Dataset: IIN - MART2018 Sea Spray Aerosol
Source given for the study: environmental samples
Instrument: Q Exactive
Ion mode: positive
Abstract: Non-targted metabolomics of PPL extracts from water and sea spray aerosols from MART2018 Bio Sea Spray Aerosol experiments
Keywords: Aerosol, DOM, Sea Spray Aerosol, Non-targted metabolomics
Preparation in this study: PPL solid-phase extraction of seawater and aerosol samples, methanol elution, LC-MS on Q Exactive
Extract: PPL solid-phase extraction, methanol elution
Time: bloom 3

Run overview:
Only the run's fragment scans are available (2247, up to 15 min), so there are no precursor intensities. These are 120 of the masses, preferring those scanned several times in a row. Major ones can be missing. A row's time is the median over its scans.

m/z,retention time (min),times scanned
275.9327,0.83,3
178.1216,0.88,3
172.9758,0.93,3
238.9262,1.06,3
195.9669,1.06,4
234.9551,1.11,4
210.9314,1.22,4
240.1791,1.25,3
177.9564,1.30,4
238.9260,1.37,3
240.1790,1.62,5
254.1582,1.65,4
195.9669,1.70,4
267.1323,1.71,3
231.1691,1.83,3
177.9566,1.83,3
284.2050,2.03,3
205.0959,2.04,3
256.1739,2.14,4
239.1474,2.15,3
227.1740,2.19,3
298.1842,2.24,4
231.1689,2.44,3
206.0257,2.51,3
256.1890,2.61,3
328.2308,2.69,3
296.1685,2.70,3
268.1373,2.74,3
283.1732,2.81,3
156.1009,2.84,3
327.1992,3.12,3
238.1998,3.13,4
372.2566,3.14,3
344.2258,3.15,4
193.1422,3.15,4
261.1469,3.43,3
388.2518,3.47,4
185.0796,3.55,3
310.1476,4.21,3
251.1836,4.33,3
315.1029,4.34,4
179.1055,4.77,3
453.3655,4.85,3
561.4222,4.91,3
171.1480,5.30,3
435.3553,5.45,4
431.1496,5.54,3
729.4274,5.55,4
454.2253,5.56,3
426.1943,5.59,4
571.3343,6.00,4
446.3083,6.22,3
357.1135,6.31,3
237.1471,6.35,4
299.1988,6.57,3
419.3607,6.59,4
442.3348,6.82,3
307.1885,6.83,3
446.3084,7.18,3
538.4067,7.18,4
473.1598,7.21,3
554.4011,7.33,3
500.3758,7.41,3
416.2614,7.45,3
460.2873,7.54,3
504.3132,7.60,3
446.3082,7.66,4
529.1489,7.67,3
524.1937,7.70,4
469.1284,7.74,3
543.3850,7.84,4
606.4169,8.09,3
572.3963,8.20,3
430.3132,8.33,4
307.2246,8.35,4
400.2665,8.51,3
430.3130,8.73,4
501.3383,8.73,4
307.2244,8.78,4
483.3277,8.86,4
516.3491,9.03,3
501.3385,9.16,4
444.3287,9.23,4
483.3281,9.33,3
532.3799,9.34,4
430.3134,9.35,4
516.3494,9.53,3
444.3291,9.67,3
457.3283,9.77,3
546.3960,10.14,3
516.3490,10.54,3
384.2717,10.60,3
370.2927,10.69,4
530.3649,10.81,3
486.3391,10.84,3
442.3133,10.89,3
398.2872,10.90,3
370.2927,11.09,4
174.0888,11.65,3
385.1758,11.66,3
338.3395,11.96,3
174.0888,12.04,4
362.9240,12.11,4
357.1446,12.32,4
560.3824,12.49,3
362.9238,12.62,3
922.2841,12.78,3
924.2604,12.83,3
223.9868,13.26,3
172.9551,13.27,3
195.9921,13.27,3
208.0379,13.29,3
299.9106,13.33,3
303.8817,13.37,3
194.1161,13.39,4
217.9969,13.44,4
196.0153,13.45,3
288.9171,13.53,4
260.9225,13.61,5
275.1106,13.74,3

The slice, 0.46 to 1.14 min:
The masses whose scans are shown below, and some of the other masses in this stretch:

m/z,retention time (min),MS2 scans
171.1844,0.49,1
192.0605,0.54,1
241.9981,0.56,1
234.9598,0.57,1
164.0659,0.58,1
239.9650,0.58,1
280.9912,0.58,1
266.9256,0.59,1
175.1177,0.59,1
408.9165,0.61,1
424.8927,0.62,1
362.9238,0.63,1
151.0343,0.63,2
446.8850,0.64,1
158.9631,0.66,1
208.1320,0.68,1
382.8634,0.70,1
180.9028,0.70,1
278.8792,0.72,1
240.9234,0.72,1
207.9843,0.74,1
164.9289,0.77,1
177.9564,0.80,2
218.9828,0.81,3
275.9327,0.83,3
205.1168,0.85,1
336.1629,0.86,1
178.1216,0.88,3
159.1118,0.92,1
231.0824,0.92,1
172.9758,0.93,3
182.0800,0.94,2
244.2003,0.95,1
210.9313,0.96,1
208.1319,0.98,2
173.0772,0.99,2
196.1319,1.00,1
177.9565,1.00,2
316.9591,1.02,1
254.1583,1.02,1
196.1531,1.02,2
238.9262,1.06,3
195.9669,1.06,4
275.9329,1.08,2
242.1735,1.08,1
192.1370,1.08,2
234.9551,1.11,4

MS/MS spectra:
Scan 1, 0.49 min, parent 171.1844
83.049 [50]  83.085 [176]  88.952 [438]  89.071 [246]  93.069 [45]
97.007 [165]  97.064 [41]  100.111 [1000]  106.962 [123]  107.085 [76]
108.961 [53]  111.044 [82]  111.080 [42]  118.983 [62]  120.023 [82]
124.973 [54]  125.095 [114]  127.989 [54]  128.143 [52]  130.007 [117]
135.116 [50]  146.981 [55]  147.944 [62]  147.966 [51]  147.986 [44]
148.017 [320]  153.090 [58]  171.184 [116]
Ion C10H23N2+, likely [M+H]+ of C10H22N2; structure open.

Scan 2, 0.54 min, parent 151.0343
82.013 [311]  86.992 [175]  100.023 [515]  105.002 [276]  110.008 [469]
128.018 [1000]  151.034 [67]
Likely magnesium adduct ion: MgC5H7N2O2+. Confidence 0.79.

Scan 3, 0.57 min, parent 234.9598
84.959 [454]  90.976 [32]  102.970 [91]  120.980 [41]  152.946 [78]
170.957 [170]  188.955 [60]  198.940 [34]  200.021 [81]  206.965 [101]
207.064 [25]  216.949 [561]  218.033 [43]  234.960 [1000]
Reads as inorganic or metal-containing ion. Confidence 0.80.

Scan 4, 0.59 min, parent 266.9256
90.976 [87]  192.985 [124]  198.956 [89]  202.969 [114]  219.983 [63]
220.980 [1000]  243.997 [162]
Reads as inorganic or metal-containing ion. Confidence 0.80.

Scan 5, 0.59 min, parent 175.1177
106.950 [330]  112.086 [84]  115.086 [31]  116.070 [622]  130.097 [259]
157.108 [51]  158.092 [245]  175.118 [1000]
[M+H]+ of C6H14N4O2, probably Arginine, NC(N)=NCCCC(N)C(=O)O. Confidence 0.85. Likely class: Carboxylic acids and derivatives.
Candidates for C6H14N4O2 [M+H]+, with the chance of each: 0.85 Arginine, NC(N)=NCCCC(N)C(=O)O; 0.15 other
Peak assignments: m/z 175.118 C6H15N4O2+ precursor; m/z 158.092 C6H12N3O2+ loss of NH3; m/z 157.108 C6H13N4O+ loss of H2O; m/z 130.097 C5H12N3O+ loss of CH3NO; m/z 116.070 C5H10NO2+ from *CCCC(N)C(=O)O; m/z 115.086 C5H11N2O+ loss of CH4N2O; m/z 112.086 C5H10N3+ loss of CH5NO2

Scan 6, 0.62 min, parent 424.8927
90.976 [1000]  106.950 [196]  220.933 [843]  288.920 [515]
Reads as inorganic or metal-containing ion. Confidence 0.80.

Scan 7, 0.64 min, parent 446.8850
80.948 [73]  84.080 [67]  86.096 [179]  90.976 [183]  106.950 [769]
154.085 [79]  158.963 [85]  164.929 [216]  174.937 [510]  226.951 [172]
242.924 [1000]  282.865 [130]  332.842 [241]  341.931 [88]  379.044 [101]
Reads as inorganic or metal-containing ion. Confidence 0.80.

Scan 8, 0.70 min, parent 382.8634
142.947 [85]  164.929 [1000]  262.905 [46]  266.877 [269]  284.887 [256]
Reads as inorganic or metal-containing ion. Confidence 0.80.

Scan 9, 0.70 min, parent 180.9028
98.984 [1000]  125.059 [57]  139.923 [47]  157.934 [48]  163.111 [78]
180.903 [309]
No annotation.

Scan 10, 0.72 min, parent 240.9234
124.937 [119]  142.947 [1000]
Reads as inorganic or metal-containing ion. Confidence 0.80.

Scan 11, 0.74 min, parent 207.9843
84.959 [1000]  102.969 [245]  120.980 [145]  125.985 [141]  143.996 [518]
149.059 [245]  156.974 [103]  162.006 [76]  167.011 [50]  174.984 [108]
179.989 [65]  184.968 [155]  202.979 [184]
Reads as inorganic or metal-containing ion. Confidence 0.80.

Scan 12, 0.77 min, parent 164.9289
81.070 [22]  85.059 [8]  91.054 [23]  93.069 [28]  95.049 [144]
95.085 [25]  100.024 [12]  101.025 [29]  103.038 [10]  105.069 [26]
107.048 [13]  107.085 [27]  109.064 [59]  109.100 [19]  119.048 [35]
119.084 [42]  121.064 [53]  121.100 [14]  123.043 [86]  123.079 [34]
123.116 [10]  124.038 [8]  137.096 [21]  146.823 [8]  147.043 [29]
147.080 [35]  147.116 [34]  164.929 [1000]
Unassigned.

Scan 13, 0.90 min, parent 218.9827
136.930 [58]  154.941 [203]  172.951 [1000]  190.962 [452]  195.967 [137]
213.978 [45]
Reads as inorganic or metal-containing ion. Confidence 0.80.

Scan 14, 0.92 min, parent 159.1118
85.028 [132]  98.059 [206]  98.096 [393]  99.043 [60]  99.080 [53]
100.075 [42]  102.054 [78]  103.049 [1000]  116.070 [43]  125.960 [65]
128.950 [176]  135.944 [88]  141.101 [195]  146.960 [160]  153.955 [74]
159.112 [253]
Ion C7H15N2O2+, likely [M+H]+ of C7H14N2O2; structure open. Confidence 0.88.
Peak assignments: m/z 159.112 C7H15N2O2+ precursor; m/z 141.101 C7H13N2O+ loss of H2O; m/z 116.070 C5H10NO2+ loss of C2H5N; m/z 103.049 C3H7N2O2+ loss of C4H8; m/z 102.054 C4H8NO2+ loss of C3H7N; m/z 100.075 C5H10NO+ loss of C2H5NO; m/z 99.080 C6H11O+ loss of CH4N2O; m/z 99.043 C5H7O2+ loss of C2H8N2; m/z 98.096 C6H12N+ loss of CH3NO2; m/z 98.059 C5H8NO+ loss of C2H7NO; m/z 85.028 C4H5O2+ loss of C3H10N2

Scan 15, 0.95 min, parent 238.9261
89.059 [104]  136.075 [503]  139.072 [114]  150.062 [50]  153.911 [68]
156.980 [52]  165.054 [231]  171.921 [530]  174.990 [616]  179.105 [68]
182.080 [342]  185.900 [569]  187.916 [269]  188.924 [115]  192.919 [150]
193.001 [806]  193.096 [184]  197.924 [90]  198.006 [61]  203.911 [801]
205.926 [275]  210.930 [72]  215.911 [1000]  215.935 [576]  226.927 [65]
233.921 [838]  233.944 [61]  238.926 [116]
Unassigned.

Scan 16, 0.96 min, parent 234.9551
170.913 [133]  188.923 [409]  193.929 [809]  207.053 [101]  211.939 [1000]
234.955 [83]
Reads as inorganic or metal-containing ion. Confidence 0.80.

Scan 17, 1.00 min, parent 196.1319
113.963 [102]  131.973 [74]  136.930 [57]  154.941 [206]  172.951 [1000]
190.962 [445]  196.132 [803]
Composition C11H18NO2+; not identified further. A better scan would help confirm this. Much of the strong signal is not assigned to this ion.

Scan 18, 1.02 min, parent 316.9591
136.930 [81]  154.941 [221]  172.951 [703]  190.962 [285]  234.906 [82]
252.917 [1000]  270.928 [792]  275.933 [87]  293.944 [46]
Reads as inorganic or metal-containing ion. Confidence 0.80.

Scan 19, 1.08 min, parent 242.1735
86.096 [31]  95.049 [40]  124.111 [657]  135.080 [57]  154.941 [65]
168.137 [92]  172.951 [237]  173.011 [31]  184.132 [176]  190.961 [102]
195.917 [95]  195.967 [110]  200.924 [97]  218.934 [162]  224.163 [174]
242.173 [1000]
Ion formula probably C13H24NO3+. A better scan would help confirm this. Confidence 0.82.
Peak assignments: m/z 242.173 C13H24NO3+ precursor; m/z 224.163 C13H22NO2+ loss of H2O; m/z 184.132 C10H18NO2+ loss of C3H6O; m/z 168.137 C10H18NO+ loss of C3H6O2; m/z 124.111 C8H14N+; m/z 95.049 C6H7O+; m/z 86.096 C5H12N+

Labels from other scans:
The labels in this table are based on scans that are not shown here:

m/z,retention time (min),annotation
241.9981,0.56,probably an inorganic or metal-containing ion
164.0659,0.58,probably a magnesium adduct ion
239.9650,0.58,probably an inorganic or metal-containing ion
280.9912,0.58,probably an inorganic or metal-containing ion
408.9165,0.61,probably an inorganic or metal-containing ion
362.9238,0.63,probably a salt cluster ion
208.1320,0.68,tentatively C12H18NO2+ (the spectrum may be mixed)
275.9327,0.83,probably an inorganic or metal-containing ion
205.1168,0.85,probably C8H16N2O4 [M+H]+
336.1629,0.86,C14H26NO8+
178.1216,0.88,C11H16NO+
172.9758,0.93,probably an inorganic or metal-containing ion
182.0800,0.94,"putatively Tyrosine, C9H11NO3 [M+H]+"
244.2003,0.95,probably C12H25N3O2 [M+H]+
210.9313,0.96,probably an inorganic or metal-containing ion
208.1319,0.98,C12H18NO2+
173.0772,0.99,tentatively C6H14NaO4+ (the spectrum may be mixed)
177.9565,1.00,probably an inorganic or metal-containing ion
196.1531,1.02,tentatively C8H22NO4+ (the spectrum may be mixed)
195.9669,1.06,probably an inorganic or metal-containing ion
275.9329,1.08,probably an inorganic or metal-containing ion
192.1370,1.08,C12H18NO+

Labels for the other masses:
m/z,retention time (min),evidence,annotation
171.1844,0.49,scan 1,probably C10H22N2 [M+H]+
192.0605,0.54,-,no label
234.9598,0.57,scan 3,probably an inorganic or metal-containing ion
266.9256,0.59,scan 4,probably an inorganic or metal-containing ion
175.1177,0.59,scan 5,"likely Arginine, C6H14N4O2 [M+H]+"
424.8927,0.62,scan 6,probably an inorganic or metal-containing ion
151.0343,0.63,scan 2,probably a magnesium adduct ion
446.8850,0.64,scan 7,probably an inorganic or metal-containing ion
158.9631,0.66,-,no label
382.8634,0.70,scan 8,probably an inorganic or metal-containing ion
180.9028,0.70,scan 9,no label
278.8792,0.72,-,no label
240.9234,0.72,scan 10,probably an inorganic or metal-containing ion
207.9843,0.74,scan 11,probably an inorganic or metal-containing ion
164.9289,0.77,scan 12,no label
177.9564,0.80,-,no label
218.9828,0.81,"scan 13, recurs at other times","probably an inorganic or metal-containing ion (perhaps background, or a peak's tail)"
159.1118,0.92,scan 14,probably C7H14N2O2 [M+H]+
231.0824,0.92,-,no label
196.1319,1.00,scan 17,probably C11H18NO2+ (the spectrum may be mixed)
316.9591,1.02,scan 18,probably an inorganic or metal-containing ion
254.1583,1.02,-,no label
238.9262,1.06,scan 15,no label
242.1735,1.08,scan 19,tentatively C13H24NO3+
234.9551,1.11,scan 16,probably an inorganic or metal-containing ion